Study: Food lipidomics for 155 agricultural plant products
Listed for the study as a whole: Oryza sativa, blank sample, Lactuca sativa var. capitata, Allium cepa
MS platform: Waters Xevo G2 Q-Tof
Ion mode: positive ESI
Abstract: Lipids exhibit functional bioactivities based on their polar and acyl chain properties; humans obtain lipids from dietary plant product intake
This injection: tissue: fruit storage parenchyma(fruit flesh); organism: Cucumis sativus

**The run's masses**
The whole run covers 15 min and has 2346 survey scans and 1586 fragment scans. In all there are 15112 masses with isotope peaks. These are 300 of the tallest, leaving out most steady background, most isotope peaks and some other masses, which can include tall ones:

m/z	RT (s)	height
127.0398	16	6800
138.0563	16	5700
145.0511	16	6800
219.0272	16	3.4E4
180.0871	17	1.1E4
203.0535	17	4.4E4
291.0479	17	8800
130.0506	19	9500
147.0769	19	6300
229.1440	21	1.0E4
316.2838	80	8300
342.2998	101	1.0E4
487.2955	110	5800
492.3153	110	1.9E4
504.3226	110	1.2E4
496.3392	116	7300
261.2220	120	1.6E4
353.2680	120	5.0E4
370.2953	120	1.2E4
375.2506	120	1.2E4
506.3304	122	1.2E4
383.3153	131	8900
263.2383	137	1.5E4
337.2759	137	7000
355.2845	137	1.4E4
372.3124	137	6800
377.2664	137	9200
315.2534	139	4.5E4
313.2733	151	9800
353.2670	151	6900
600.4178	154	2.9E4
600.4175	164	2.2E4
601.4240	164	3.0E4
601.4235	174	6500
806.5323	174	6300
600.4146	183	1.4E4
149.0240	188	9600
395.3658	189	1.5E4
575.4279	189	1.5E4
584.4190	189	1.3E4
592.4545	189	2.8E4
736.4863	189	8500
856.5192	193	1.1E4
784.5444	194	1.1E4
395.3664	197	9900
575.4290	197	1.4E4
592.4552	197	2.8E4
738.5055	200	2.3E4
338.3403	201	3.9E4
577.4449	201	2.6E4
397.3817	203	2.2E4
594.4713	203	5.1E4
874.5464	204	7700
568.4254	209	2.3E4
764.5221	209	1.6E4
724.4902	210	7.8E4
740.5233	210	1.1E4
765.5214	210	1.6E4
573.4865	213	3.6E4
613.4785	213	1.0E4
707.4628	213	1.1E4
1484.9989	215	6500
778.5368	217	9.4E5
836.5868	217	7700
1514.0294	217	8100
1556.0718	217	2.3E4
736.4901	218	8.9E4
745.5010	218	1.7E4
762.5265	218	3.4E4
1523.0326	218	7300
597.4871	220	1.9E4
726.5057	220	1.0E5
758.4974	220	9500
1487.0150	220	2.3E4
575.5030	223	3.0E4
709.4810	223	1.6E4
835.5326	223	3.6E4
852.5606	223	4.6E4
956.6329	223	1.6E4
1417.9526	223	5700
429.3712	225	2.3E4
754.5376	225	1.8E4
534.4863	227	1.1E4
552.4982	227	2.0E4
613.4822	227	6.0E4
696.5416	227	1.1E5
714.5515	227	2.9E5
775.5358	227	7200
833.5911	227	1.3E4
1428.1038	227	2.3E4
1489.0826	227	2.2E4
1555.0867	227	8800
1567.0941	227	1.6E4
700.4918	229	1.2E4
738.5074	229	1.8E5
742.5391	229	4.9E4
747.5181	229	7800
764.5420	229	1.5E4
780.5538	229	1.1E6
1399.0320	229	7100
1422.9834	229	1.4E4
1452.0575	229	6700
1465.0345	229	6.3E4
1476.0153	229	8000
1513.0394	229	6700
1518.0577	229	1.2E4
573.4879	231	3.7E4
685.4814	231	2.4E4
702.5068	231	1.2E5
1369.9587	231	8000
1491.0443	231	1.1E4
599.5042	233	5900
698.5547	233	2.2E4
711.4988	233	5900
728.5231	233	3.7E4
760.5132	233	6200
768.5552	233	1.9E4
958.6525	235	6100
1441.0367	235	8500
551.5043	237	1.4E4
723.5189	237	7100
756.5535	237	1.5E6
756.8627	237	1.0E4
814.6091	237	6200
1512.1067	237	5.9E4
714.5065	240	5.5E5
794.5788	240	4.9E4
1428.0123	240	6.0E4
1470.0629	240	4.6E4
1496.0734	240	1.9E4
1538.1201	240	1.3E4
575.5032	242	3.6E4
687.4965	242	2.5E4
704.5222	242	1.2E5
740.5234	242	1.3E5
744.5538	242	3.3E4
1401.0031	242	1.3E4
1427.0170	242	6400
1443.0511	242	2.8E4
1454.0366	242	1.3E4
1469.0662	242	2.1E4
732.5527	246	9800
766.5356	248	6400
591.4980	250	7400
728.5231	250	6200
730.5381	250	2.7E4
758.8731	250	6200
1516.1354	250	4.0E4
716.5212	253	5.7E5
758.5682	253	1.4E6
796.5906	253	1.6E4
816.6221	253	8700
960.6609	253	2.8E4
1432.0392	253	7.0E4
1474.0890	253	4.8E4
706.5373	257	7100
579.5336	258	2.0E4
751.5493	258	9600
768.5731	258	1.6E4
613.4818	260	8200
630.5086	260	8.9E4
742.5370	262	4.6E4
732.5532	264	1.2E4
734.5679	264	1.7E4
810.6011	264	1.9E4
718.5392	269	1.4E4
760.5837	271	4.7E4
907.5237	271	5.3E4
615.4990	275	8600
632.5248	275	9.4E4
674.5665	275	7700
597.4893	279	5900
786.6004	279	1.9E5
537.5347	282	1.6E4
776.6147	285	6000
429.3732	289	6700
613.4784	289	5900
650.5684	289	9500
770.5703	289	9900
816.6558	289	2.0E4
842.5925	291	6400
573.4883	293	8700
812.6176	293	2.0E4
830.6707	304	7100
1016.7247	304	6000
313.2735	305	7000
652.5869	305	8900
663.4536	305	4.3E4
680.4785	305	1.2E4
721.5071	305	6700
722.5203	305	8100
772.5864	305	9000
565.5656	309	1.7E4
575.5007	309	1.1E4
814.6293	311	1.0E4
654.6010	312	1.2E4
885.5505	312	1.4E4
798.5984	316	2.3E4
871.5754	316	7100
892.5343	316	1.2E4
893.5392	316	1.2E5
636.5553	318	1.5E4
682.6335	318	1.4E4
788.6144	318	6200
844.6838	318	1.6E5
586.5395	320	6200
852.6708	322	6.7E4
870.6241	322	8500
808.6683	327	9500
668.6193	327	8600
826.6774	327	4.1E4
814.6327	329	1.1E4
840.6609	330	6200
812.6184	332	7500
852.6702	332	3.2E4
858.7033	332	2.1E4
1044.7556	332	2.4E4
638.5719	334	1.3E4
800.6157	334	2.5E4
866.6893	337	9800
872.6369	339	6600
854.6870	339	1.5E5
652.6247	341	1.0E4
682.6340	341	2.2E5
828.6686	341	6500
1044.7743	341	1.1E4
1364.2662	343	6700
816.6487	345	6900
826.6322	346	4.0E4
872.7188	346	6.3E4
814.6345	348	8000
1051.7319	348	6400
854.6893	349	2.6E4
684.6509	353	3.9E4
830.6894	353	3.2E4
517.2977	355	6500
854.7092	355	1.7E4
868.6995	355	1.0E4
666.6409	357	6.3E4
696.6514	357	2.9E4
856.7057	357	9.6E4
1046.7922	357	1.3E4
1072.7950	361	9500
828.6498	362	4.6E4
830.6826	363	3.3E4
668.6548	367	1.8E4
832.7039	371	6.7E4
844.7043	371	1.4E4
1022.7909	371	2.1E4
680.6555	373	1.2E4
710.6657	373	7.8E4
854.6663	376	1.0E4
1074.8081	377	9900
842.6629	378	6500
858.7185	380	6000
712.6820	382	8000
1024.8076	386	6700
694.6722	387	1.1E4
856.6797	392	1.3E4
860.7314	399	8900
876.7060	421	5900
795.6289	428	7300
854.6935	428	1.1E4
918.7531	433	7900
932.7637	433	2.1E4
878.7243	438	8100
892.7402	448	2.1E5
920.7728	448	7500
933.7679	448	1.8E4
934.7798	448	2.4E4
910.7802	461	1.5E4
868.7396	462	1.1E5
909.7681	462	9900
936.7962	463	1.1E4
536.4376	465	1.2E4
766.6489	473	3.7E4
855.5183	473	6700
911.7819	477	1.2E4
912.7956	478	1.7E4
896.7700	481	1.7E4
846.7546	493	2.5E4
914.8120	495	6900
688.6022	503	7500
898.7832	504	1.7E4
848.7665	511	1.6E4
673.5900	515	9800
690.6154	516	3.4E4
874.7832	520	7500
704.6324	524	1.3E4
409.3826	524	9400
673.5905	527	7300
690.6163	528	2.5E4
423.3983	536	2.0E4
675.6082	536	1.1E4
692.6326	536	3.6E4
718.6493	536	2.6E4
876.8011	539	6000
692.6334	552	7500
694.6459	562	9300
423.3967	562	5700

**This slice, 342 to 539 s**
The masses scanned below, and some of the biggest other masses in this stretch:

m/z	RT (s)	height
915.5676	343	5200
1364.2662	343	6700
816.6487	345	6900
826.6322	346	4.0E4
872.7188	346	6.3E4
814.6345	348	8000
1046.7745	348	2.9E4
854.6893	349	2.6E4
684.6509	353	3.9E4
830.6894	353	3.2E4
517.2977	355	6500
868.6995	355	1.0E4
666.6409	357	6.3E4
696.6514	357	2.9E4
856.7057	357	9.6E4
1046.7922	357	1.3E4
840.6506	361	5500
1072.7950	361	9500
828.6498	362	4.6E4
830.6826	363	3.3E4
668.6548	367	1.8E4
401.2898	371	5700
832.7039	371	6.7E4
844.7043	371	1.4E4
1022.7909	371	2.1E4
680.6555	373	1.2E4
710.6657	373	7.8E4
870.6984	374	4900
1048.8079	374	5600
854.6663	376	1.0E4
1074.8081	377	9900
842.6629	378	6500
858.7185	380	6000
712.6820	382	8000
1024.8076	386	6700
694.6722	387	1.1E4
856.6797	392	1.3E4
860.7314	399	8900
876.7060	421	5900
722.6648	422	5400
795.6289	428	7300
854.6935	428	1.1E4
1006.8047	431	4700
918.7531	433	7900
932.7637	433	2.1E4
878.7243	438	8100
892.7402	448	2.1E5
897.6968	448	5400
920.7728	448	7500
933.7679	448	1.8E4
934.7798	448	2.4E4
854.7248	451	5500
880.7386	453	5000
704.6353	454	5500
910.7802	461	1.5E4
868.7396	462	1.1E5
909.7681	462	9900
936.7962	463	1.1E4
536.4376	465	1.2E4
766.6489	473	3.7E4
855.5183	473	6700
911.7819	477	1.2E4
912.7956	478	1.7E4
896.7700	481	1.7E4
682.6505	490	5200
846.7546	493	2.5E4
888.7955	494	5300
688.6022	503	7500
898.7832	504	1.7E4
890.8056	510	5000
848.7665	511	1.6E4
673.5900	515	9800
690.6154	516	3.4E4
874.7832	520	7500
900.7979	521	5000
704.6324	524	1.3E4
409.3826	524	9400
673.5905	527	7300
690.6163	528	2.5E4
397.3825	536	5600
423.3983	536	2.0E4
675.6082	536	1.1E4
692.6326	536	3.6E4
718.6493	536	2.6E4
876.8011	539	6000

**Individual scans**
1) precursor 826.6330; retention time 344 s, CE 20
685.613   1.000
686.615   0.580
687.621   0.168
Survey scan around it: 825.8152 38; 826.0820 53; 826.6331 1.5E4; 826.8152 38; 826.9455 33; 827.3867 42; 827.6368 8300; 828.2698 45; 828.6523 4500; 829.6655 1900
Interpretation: Level 3: PE 42:3 | C47H88NO8P | [M+H]+. Sum composition; the individual chains are not resolved.
Peak assignments:
- 685.613 C45H81O4+

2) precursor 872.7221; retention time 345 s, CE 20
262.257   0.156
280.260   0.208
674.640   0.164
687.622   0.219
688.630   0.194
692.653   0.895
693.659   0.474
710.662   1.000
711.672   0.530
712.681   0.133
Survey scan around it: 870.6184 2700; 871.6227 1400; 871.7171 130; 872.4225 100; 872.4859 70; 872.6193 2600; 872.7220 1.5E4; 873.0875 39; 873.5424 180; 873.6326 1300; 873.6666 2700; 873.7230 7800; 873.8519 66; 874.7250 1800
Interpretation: Ion C50H98NO10+, likely [M+H]+ of C50H97NO10; structure open. Likely class: Sphingolipids.
Peak assignments:
- 712.681 C44H90NO5+
- 710.662 C44H88NO5+
- 693.659 C48H85O2+
- 692.653 C44H86NO4+
- 674.640 C44H84NO3+

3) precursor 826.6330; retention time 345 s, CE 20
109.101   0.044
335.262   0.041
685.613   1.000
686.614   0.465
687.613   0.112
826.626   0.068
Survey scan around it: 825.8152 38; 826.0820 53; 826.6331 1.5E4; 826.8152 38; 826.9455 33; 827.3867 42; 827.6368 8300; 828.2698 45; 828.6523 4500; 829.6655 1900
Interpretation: [M+H]+ of PE 42:3, C47H88NO8P (rule-based lipid annotation).
Peak assignments:
- 826.626 C47H89NO8P+ (precursor)
- 685.613 C45H81O4+
- 109.101 C8H13+

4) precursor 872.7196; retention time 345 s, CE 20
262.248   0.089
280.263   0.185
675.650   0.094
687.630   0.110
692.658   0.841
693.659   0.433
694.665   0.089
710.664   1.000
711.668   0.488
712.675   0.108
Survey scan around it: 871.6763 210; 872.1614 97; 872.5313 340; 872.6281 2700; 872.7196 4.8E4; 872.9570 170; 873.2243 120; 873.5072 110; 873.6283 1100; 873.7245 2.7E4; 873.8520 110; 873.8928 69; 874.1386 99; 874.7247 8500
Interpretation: Ion C50H98NO10+, likely [M+H]+ of C50H97NO10; structure open. Likely class: Sphingolipids.
Peak assignments:
- 710.664 C44H88NO5+
- 693.659 C48H85O2+
- 692.658 C44H86NO4+
- 675.650 C48H83O+
- 280.263 C18H34NO+

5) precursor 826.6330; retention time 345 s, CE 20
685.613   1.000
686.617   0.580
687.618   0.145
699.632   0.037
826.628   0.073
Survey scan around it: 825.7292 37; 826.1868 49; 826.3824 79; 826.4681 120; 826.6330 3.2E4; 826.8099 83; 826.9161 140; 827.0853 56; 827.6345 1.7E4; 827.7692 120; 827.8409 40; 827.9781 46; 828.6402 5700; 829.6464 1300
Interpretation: phosphatidylethanolamine; PE 42:3; C47H88NO8P; [M+H]+.
Peak assignments:
- 826.628 C47H89NO8P+ (precursor)
- 686.617 C41H85NO4P+
- 685.613 C45H81O4+

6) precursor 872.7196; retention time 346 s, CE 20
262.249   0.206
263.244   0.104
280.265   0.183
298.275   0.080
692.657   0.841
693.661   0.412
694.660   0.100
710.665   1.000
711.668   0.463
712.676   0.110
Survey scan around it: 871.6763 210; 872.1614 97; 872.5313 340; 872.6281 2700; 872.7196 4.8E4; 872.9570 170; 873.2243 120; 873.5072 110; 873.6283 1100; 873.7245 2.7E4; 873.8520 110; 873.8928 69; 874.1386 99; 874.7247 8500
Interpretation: Ion C50H98NO10+, likely [M+H]+ of C50H97NO10; structure open. Likely class: Sphingolipids.
Peak assignments:
- 712.676 C44H90NO5+
- 710.665 C44H88NO5+
- 692.657 C44H86NO4+
- 298.275 C18H36NO2+
- 280.265 C18H34NO+

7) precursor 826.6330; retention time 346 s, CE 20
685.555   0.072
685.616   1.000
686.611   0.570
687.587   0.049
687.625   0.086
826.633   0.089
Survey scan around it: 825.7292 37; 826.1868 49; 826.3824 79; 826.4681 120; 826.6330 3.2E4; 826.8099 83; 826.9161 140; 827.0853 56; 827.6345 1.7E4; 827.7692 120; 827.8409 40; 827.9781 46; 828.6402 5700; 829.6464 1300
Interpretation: Level 3: PE 42:3 | C47H88NO8P | [M+H]+.
Peak assignments:
- 826.633 C47H89NO8P+ (precursor)
- 686.611 C44H80NO4+
- 685.616 C45H81O4+

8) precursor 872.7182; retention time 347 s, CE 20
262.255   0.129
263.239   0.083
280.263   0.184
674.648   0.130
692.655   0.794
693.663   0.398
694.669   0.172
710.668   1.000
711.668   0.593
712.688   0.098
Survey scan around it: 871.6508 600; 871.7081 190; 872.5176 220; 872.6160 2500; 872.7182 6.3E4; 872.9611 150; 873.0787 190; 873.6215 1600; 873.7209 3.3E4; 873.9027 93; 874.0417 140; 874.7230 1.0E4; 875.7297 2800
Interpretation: Ion C50H98NO10+, likely [M+H]+ of C50H97NO10; structure open. Likely class: Sphingolipids.
Peak assignments:
- 712.688 C44H90NO5+
- 711.668 C48H87O3+
- 710.668 C44H88NO5+
- 692.655 C44H86NO4+
- 674.648 C44H84NO3+
- 280.263 C18H34NO+
- 263.239 C18H31O+
- 262.255 C18H32N+

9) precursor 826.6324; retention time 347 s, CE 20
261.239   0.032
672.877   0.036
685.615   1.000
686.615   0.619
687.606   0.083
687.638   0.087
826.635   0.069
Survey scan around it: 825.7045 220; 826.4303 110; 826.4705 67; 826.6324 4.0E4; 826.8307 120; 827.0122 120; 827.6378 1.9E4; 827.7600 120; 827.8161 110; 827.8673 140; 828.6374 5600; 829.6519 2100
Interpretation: phosphatidylethanolamine; PE 42:3; C47H88NO8P; [M+H]+.
Peak assignments:
- 826.635 C47H89NO8P+ (precursor)
- 685.615 C45H81O4+

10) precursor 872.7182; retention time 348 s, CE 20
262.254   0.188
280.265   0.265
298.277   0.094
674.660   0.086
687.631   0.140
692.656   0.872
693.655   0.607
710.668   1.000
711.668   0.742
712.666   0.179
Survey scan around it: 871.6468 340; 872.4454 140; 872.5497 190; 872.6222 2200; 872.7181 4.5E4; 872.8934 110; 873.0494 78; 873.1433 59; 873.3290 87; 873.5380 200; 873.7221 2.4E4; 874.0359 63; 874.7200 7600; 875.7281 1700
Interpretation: Ion C50H98NO10+, likely [M+H]+ of C50H97NO10; structure open. Likely class: Sphingolipids.
Peak assignments:
- 712.666 C47H86NO3+
- 711.668 C48H87O3+
- 710.668 C44H88NO5+
- 693.655 C48H85O2+
- 692.656 C44H86NO4+
- 674.660 C48H84N+
- 298.277 C18H36NO2+
- 280.265 C18H34NO+
- 262.254 C18H32N+

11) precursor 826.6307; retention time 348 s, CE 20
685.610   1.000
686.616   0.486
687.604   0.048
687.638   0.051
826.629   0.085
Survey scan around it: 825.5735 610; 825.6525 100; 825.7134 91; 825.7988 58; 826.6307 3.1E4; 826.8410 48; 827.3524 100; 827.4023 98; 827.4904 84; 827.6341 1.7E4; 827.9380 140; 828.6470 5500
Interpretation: [M+H]+ of PE 42:3, C47H88NO8P (rule-based lipid annotation).
Peak assignments:
- 826.629 C47H89NO8P+ (precursor)
- 687.604 C41H84O5P+
- 685.610 C45H81O4+

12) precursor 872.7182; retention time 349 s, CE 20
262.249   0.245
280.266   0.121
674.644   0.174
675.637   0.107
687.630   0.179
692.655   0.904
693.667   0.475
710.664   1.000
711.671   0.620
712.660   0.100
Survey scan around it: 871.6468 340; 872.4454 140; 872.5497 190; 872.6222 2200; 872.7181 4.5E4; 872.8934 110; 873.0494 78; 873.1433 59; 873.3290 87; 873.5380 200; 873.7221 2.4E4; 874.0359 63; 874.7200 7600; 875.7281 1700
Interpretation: Ion C50H98NO10+, likely [M+H]+ of C50H97NO10; structure open. Likely class: Sphingolipids.
Peak assignments:
- 712.660 C47H86NO3+
- 711.671 C48H87O3+
- 710.664 C44H88NO5+
- 692.655 C44H86NO4+
- 675.637 C48H83O+
- 674.644 C44H84NO3+
- 280.266 C18H34NO+

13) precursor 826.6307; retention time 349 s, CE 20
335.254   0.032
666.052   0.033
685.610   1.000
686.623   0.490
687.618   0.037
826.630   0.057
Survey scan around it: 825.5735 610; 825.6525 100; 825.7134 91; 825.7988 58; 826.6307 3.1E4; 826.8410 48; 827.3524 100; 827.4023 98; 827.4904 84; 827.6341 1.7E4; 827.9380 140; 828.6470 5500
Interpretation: Lipid: PE 42:3 (C47H88NO8P, [M+H]+).
Peak assignments:
- 826.630 C47H89NO8P+ (precursor)
- 685.610 C45H81O4+

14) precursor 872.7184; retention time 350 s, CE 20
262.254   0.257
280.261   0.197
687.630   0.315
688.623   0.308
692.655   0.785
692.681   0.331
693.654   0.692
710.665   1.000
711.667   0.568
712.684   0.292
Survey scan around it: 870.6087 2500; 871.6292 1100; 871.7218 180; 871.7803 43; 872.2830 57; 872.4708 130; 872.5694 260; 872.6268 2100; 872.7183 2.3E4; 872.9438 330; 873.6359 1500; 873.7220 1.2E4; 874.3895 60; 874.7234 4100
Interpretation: Ion C50H98NO10+, likely [M+H]+ of C50H97NO10; structure open. Likely class: Sphingolipids.
Peak assignments:
- 712.684 C44H90NO5+
- 711.667 C48H87O3+
- 710.665 C44H88NO5+
- 693.654 C48H85O2+
- 692.655 C44H86NO4+
- 280.261 C18H34NO+
- 262.254 C18H32N+

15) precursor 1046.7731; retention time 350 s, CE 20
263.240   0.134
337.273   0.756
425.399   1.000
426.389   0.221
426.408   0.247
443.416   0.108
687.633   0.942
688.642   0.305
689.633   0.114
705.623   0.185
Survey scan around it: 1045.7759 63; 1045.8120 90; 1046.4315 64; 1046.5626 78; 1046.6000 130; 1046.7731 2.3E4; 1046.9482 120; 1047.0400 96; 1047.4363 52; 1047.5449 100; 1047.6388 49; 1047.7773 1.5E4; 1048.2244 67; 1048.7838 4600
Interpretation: Precursor ion composition C57H108NO15+; no structure assigned.
Peak assignments:
- 705.623 C41H85O8+
- 689.633 C41H85O7+
- 688.642 C41H86NO6+
- 687.633 C45H83O4+
- 426.408 C30H52N+
- 425.399 C27H53O3+
- 337.273 C21H37O3+
- 263.240 C18H31O+

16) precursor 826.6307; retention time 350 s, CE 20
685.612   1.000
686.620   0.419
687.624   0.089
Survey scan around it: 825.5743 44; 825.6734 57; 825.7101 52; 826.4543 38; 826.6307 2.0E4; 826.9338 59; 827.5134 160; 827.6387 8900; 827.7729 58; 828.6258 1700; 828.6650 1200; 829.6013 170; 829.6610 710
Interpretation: Level 3: PE 42:3 | C47H88NO8P | [M+H]+.
Peak assignments:
- 686.620 C41H85NO4P+
- 685.612 C45H81O4+

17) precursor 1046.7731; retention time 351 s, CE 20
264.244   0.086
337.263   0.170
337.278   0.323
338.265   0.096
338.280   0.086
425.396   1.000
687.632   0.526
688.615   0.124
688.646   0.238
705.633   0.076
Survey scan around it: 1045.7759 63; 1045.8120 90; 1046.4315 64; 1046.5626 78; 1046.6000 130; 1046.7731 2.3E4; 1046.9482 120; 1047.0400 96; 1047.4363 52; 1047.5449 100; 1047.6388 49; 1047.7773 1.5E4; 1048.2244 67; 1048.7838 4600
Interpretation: Precursor ion composition C57H108NO15+; no structure assigned.
Peak assignments:
- 705.633 C45H85O5+
- 688.646 C41H86NO6+
- 688.615 C40H82NO7+
- 687.632 C45H83O4+
- 425.396 C27H53O3+
- 338.265 C20H36NO3+

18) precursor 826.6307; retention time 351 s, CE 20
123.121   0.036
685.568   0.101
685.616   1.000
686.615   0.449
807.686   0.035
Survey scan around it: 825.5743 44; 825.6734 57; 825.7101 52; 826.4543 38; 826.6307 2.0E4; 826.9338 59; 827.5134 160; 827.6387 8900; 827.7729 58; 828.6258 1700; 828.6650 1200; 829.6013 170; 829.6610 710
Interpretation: Lipid: PE 42:3 (C47H88NO8P, [M+H]+).
Peak assignments:
- 685.616 C45H81O4+

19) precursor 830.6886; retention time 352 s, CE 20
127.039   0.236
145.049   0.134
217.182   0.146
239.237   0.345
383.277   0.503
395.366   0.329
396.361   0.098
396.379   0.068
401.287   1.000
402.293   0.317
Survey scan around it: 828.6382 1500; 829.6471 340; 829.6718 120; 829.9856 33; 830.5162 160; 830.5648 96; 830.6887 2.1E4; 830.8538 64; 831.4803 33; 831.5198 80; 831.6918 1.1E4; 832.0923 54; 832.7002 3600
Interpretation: Ion C51H92NO7+, likely [M+NH4]+ of C51H88O7; structure open. Likely class: Steroids and steroid derivatives.
Peak assignments:
- 396.361 C28H46N+
- 395.366 C29H47+
- 239.237 C16H31O+
- 217.182 C12H25O3+
- 145.049 C6H9O4+
- 127.039 C6H7O3+

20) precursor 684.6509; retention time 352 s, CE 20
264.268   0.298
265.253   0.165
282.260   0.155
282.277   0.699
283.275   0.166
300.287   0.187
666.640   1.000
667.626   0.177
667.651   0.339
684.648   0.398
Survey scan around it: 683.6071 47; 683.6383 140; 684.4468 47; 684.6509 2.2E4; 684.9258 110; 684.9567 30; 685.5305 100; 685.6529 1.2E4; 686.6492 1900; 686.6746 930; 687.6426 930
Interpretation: Composition C42H86NO5+; not identified further. Likely class: Sphingolipids.
Peak assignments:
- 684.648 C42H86NO5+ (precursor)
- 667.626 C42H83O5+ (NH3 lost)
- 666.640 C42H84NO4+ (H2O lost)
- 300.287 C18H38NO2+
- 282.277 C18H36NO+
- 265.253 C18H33O+
- 264.268 C18H34N+

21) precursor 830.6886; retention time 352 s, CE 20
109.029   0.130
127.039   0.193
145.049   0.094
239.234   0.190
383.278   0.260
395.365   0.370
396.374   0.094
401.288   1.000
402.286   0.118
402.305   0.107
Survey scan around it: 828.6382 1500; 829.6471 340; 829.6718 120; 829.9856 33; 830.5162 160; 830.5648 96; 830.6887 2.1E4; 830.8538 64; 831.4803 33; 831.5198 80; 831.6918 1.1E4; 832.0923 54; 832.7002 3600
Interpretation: Ion C51H92NO7+, likely [M+NH4]+ of C51H88O7; structure open. Likely class: Steroids and steroid derivatives.
Peak assignments:
- 402.305 C25H40NO3+
- 402.286 C21H40NO6+
- 395.365 C29H47+
- 383.278 C22H39O5+
- 145.049 C6H9O4+
- 127.039 C6H7O3+
- 109.029 C6H5O2+

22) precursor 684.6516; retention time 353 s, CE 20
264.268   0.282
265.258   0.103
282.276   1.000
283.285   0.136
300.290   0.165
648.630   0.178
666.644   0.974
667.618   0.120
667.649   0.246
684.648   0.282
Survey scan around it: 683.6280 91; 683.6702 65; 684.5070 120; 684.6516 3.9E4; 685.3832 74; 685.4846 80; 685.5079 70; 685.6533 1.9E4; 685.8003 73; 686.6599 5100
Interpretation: Ion C42H86NO5+, likely [M+H]+ of C42H85NO5; structure open. Likely class: Sphingolipids.
Peak assignments:
- 684.648 C42H86NO5+ (precursor)
- 667.618 C42H83O5+ (NH3 lost)
- 666.644 C42H84NO4+ (H2O lost)
- 648.630 C42H82NO3+ (2 H2O lost)
- 300.290 C18H38NO2+
- 282.276 C18H36NO+
- 264.268 C18H34N+

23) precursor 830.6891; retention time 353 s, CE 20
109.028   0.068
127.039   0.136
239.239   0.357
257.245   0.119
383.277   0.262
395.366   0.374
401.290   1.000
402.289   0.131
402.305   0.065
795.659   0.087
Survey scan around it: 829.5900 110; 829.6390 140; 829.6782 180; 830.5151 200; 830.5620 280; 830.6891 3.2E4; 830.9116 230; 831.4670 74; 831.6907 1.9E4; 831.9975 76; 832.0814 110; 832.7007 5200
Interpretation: Ion C51H92NO7+, likely [M+NH4]+ of C51H88O7; structure open. Likely class: Steroids and steroid derivatives.
Peak assignments:
- 402.305 C25H40NO3+
- 402.289 C21H40NO6+
- 401.290 C22H41O6+
- 395.366 C29H47+
- 257.245 C16H33O2+
- 239.239 C16H31O+
- 127.039 C6H7O3+
- 109.028 C6H5O2+

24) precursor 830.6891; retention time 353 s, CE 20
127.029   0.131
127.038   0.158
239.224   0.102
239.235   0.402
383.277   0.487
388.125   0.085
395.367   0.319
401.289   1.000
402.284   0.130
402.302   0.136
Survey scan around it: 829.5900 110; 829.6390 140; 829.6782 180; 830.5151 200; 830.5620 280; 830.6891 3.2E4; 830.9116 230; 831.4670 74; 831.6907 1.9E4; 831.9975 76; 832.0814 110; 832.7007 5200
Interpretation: Ion C51H92NO7+, likely [M+NH4]+ of C51H88O7; structure open. Likely class: Steroids and steroid derivatives.
Peak assignments:
- 402.302 C25H40NO3+
- 402.284 C21H40NO6+
- 401.289 C22H41O6+
- 395.367 C29H47+
- 239.235 C16H31O+
- 127.038 C6H7O3+

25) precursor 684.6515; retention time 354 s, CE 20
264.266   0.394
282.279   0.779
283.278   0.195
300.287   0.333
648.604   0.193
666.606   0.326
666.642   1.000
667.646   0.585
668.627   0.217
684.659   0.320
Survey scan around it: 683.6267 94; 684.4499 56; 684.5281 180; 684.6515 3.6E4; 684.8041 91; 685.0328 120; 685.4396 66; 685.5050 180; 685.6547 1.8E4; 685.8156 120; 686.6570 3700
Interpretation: Composition C42H86NO5+; not identified further. Likely class: Sphingolipids.
Peak assignments:
- 666.642 C42H84NO4+ (H2O lost)
- 300.287 C18H38NO2+
- 282.279 C18H36NO+
- 264.266 C18H34N+

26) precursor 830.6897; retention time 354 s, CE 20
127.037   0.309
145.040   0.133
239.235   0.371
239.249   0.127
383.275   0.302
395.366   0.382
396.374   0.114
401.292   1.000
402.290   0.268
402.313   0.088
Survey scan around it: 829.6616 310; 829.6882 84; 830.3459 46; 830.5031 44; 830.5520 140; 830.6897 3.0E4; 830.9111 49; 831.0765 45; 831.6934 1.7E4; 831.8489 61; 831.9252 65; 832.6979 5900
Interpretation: Ion C51H92NO7+, likely [M+NH4]+ of C51H88O7; structure open. Likely class: Steroids and steroid derivatives.
Peak assignments:
- 401.292 C22H41O6+
- 395.366 C29H47+
- 383.275 C29H35+
- 239.235 C16H31O+

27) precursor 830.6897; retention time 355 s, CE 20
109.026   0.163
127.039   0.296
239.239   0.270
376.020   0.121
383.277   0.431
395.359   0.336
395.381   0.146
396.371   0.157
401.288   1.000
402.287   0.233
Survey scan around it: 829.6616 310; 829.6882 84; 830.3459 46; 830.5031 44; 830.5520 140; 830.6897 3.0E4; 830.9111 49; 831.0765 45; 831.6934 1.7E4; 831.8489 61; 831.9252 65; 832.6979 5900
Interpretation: Composition C51H92NO7+; not identified further. Likely class: Steroids and steroid derivatives.
Peak assignments:
- 402.287 C21H40NO6+
- 239.239 C16H31O+
- 127.039 C6H7O3+

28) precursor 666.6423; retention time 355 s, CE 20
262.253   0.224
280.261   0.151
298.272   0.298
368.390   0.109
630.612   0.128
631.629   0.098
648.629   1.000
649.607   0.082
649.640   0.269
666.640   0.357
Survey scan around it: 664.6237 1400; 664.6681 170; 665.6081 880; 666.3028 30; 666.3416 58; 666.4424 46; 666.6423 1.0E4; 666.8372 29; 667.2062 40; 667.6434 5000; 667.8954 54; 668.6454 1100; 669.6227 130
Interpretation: Composition C42H84NO4+; not identified further. Likely class: Sphingolipids.
Peak assignments:
- 666.640 C42H84NO4+ (precursor)
- 649.607 C42H81O4+ (NH3 lost)
- 648.629 C42H82NO3+ (H2O lost)
- 630.612 C42H80NO2+ (2 H2O lost)
- 368.390 C24H50NO+
- 298.272 C18H36NO2+
- 280.261 C18H34NO+
- 262.253 C18H32N+

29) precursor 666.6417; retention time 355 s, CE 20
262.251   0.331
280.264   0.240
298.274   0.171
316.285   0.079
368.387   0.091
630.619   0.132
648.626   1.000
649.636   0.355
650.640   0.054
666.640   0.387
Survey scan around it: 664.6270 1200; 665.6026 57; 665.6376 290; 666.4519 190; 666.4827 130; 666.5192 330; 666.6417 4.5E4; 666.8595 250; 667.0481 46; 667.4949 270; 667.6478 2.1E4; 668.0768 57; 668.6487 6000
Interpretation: Composition C42H84NO4+; not identified further. Likely class: Sphingolipids.
Peak assignments:
- 666.640 C42H84NO4+ (precursor)
- 648.626 C42H82NO3+ (H2O lost)
- 630.619 C42H80NO2+ (2 H2O lost)
- 368.387 C24H50NO+
- 316.285 C18H38NO3+
- 298.274 C18H36NO2+
- 280.264 C18H34NO+
- 262.251 C18H32N+

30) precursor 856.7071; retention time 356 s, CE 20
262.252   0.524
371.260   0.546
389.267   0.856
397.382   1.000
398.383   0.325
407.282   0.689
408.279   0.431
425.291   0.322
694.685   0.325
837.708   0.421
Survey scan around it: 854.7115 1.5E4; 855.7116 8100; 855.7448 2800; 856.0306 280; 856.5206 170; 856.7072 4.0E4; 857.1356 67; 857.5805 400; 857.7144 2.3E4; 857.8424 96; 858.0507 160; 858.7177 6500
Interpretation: Composition C53H94NO7+; not identified further. Likely class: Steroids and steroid derivatives.
Peak assignments:
- 694.685 C48H88NO+
- 425.291 C24H41O6+
- 408.279 C23H38NO5+
- 397.382 C29H49+
- 389.267 C24H37O4+
- 371.260 C24H35O3+
- 262.252 C18H32N+

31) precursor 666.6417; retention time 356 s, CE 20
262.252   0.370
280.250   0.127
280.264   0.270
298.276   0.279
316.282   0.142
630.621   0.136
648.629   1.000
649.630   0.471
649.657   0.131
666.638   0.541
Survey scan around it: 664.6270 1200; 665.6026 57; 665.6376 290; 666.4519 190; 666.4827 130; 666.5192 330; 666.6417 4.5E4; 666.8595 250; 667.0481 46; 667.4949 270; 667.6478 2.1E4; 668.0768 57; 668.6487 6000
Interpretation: Composition C42H84NO4+; not identified further. Likely class: Sphingolipids.
Peak assignments:
- 666.638 C42H84NO4+ (precursor)
- 648.629 C42H82NO3+ (H2O lost)
- 630.621 C42H80NO2+ (2 H2O lost)
- 316.282 C18H38NO3+
- 298.276 C18H36NO2+
- 280.264 C18H34NO+
- 262.252 C18H32N+

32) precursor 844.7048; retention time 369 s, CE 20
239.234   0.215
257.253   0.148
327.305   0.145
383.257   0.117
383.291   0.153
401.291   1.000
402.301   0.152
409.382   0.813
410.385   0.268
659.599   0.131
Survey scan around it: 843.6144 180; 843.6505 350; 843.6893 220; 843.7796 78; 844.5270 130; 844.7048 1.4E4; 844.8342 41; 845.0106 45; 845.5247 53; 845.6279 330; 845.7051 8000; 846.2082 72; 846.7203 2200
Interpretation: Ion C52H94NO7+, likely [M+NH4]+ of C52H90O7; structure open.
Structure candidates for C52H90O7 [M+NH4]+, most likely first:
- CCCCCCCCCCCCCCCCC(=O)OCC1OC(OC2CCC3(C)C(=CCC4C3CCC3(C)C(C(C)C=CC(CC)C(C)C)CCC43)C2)C(O)C(O)C1O, p=0.07
- CCCCCCCCCCCCCCCCCC(=O)OCC1OC(OC2CCC3(C)C(=CCC4C3CCC3(C)C(C(C)C=CC(C)C(C)C)CCC43)C2)C(O)C(O)C1O, p=0.06
- something else, p=0.87
Peak assignments:
- 659.599 C43H79O4+
- 409.382 C30H49+
- 402.301 C25H40NO3+
- 401.291 C22H41O6+
- 383.291 C26H39O2+
- 383.257 C25H35O3+
- 327.305 C24H39+
- 239.234 C16H31O+

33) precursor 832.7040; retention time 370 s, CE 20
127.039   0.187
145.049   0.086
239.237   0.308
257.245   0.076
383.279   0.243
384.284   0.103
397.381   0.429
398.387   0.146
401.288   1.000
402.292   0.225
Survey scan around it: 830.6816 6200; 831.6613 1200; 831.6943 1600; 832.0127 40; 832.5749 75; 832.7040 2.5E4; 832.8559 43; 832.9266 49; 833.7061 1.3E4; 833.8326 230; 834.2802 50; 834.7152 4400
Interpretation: Ion C51H94NO7+, likely [M+NH4]+ of C51H90O7; structure open. Likely class: Steroids and steroid derivatives.
Structure candidates for C51H90O7 [M+NH4]+, most likely first:
- CCC(CCC(C)C1CCC2C3CC=C4CC(OC5OC(COC(=O)CCCCCCCCCCCCC(C)C)C(O)C(O)C5O)CCC4(C)C3CCC12C)C(C)C, p=0.06
- CCCCCCCCCCCCCCCC(=O)OC1C(OC2CCC3(C)C(=CCC4C3CCC3(C)C(C(C)CCC(CC)C(C)C)CCC43)C2)OC(CO)C(O)C1O, p=0.05
- CCCCCCCCCCCCCCCC(=O)OC1C(CO)OC(OC2CCC3(C)C(=CCC4C3CCC3(C)C(C(C)CCC(CC)C(C)C)CCC43)C2)C(O)C1O, p=0.04
- CCCCCCCCCCCCCCCC(=O)OCC1OC(OC2C=C3CCC4C(CCC5(C)C(C(C)CCC(CC)C(C)C)CCC45)C3(C)CC2)C(O)C(O)C1O (in silico), p=0.03
- something else, p=0.82
Peak assignments:
- 397.381 C29H49+
- 383.279 C22H39O5+
- 257.245 C16H33O2+
- 239.237 C16H31O+
- 145.049 C6H9O4+
- 127.039 C6H7O3+

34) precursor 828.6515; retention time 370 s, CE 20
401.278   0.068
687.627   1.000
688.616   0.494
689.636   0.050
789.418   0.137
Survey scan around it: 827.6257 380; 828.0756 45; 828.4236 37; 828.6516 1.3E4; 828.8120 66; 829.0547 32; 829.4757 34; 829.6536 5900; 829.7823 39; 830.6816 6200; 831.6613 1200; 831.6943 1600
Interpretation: Ion C47H91NO8P+, likely [M+H]+ of C47H90NO8P; structure open. Likely class: Glycerophospholipids.
Peak assignments:
- 687.627 C45H83O4+

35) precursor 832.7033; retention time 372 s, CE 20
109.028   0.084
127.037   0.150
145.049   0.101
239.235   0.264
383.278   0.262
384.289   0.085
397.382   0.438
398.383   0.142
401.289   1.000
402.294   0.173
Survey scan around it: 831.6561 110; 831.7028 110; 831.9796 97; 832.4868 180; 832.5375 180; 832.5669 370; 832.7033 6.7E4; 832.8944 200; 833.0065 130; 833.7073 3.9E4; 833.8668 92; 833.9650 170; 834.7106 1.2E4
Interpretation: Ion C51H94NO7+, likely [M+NH4]+ of C51H90O7; structure open. Likely class: Steroids and steroid derivatives.
Structure candidates for C51H90O7 [M+NH4]+, most likely first:
- CCC(CCC(C)C1CCC2C3CC=C4CC(OC5OC(COC(=O)CCCCCCCCCCCCC(C)C)C(O)C(O)C5O)CCC4(C)C3CCC12C)C(C)C, p=0.06
- CCCCCCCCCCCCCCCC(=O)OC1C(OC2CCC3(C)C(=CCC4C3CCC3(C)C(C(C)CCC(CC)C(C)C)CCC43)C2)OC(CO)C(O)C1O, p=0.05
- CCCCCCCCCCCCCCCC(=O)OC1C(CO)OC(OC2CCC3(C)C(=CCC4C3CCC3(C)C(C(C)CCC(CC)C(C)C)CCC43)C2)C(O)C1O, p=0.04
- CCCCCCCCCCCCCCCC(=O)OCC1OC(OC2C=C3CCC4C(CCC5(C)C(C(C)CCC(CC)C(C)C)CCC45)C3(C)CC2)C(O)C(O)C1O (in silico), p=0.03
- something else, p=0.82
Peak assignments:
- 401.289 C22H41O6+
- 397.382 C29H49+
- 384.289 C25H38NO2+
- 383.278 C22H39O5+
- 239.235 C16H31O+
- 145.049 C6H9O4+
- 109.028 C6H5O2+

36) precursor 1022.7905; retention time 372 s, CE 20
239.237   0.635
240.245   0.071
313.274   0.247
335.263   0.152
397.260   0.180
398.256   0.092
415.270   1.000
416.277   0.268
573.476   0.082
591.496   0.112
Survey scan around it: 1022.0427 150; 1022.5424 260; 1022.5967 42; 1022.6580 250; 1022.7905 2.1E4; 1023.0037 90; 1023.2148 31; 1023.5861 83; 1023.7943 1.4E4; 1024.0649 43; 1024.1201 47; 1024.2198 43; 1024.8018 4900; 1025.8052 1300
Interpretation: Composition C59H108NO12+; not identified further. Likely class: Organooxygen compounds.
Peak assignments:
- 591.496 C37H67O5+
- 573.476 C33H65O7+
- 416.277 C25H38NO4+
- 415.270 C22H39O7+
- 398.256 C21H36NO6+
- 397.260 C22H37O6+
- 313.274 C19H37O3+
- 239.237 C16H31O+

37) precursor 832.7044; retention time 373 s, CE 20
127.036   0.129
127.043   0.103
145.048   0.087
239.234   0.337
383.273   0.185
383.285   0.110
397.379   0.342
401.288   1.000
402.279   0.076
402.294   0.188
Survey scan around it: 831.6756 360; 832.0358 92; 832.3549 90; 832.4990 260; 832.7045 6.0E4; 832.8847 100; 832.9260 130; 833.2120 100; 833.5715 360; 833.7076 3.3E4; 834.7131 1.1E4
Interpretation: Ion C51H94NO7+, likely [M+NH4]+ of C51H90O7; structure open. Likely class: Steroids and steroid derivatives.
Structure candidates for C51H90O7 [M+NH4]+, most likely first:
- CCC(CCC(C)C1CCC2C3CC=C4CC(OC5OC(COC(=O)CCCCCCCCCCCCC(C)C)C(O)C(O)C5O)CCC4(C)C3CCC12C)C(C)C, p=0.06
- CCCCCCCCCCCCCCCC(=O)OC1C(OC2CCC3(C)C(=CCC4C3CCC3(C)C(C(C)CCC(CC)C(C)C)CCC43)C2)OC(CO)C(O)C1O, p=0.05
- CCCCCCCCCCCCCCCC(=O)OC1C(CO)OC(OC2CCC3(C)C(=CCC4C3CCC3(C)C(C(C)CCC(CC)C(C)C)CCC43)C2)C(O)C1O, p=0.04
- CCCCCCCCCCCCCCCC(=O)OCC1OC(OC2C=C3CCC4C(CCC5(C)C(C(C)CCC(CC)C(C)C)CCC45)C3(C)CC2)C(O)C(O)C1O (in silico), p=0.03
- something else, p=0.82
Peak assignments:
- 402.279 C28H36NO+
- 397.379 C29H49+
- 383.273 C29H35+
- 239.234 C16H31O+

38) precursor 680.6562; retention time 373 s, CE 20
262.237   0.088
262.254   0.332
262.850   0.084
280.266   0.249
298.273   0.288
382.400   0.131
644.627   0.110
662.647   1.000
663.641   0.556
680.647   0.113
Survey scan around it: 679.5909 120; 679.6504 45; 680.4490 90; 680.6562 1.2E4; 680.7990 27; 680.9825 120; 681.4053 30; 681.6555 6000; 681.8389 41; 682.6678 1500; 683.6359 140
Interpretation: Tentatively the lipid Cer 43:1;O3 (C43H85NO4, [M+H]+).
Peak assignments:
- 662.647 C43H84NO3+ (H2O lost)
- 382.400 C25H52NO+
- 298.273 C18H36NO2+
- 280.266 C18H34NO+
- 262.254 C18H32N+
- 262.237 C14H32NO3+

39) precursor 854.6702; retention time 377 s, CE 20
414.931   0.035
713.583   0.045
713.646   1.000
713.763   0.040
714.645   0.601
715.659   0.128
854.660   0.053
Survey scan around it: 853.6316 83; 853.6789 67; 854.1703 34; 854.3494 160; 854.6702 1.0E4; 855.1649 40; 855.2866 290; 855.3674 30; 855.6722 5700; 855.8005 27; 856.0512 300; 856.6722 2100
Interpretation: Best ion formula, uncertain: C49H93NO8P+. Likely class: Glycerophospholipids.
Peak assignments:
- 854.660 C49H93NO8P+ (precursor)
- 713.646 C47H85O4+
- 713.583 C42H82O6P+

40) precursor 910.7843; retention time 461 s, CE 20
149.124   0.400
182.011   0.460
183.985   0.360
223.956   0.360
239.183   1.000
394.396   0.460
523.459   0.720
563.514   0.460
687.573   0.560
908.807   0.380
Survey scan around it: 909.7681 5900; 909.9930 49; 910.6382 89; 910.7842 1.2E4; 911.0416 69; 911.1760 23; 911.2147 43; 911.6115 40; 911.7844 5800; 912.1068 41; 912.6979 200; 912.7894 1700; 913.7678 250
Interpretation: Best ion formula, uncertain: C58H104NO6+.

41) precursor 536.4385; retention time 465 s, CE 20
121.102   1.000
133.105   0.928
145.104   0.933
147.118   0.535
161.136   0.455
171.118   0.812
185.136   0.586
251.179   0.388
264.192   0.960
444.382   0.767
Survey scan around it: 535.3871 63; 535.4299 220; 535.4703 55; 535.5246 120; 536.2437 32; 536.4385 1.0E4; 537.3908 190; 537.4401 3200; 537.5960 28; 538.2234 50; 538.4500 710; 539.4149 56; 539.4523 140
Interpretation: Low-mass fragments fit 121.102 C9H13+.

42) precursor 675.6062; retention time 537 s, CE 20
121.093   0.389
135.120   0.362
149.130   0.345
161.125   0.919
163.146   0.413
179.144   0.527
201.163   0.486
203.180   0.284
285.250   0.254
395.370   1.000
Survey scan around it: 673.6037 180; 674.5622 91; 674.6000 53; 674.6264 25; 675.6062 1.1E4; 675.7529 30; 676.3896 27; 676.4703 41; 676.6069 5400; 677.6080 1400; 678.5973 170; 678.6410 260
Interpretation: Composition C47H79O2+; not identified further. This ion alone may not settle the call. Some main peaks are unassigned, so the spectrum may be mixed.

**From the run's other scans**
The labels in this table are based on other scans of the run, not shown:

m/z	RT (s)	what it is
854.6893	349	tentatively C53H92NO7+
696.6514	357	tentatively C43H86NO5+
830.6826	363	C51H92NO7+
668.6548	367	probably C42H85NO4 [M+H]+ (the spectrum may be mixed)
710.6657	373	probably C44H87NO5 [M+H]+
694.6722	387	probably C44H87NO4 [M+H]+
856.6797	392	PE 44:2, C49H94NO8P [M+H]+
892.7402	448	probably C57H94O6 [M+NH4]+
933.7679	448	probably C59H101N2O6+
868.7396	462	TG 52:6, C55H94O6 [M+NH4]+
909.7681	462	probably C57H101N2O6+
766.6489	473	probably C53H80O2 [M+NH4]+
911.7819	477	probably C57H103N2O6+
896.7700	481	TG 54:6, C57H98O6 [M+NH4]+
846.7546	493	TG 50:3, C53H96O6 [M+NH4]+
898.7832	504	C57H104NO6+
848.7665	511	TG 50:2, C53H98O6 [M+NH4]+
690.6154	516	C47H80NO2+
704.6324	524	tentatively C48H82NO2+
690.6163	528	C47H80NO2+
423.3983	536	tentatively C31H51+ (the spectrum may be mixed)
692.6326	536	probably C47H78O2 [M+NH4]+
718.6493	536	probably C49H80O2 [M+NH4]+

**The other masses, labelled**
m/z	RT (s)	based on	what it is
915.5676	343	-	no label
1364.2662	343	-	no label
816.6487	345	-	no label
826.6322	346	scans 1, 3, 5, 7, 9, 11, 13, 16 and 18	PE 42:3, C47H88NO8P [M+H]+
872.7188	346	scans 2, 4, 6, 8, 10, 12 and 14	probably C50H97NO10 [M+H]+
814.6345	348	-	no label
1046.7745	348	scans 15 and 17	C57H108NO15+
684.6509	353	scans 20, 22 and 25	probably C42H85NO5 [M+H]+
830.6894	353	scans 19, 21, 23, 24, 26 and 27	probably C51H88O7 [M+NH4]+
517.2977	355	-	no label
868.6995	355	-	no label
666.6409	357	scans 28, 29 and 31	C42H84NO4+
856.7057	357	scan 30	C53H94NO7+
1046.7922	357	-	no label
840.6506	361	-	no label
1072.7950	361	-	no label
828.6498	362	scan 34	probably C47H90NO8P [M+H]+
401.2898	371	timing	probably an in-source fragment of the molecule that gives 832.7039 (C51H90O7)
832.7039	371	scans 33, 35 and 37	probably C51H90O7 [M+NH4]+
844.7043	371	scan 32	probably C52H90O7 [M+NH4]+
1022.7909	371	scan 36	C59H108NO12+
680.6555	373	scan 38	tentatively Cer 43:1;O3, C43H85NO4 [M+H]+
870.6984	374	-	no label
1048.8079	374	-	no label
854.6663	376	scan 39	tentatively C49H93NO8P+
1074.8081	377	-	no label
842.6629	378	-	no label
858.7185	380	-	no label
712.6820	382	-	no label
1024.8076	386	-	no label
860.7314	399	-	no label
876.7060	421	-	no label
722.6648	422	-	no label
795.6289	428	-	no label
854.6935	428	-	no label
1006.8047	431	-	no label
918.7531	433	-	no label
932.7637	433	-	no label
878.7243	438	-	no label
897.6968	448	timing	probably [M+Na]+ of the molecule that gives 892.7402 (C57H94O6)
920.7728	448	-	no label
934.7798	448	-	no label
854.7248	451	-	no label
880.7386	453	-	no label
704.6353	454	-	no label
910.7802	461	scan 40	tentatively C58H104NO6+
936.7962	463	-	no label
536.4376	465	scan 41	no label
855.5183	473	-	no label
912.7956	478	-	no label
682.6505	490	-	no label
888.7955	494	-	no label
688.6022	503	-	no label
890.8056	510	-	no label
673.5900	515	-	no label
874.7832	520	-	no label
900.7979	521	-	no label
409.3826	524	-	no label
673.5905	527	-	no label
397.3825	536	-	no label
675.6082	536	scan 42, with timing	probably [M+H]+ of the molecule that gives 692.6326 (C47H78O2)
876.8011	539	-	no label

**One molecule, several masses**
- At 371 s, 2 masses probably come from one molecule, C51H90O7: 832.7039 [M+NH4]+ and 401.2898 fragment.
- At 448 s, 2 masses probably come from one molecule, C57H94O6: 892.7402 [M+NH4]+ and 897.6968 [M+Na]+.
- At 536 s, 2 masses probably come from one molecule, C47H78O2: 692.6326 [M+NH4]+ and 675.6082 [M+H]+.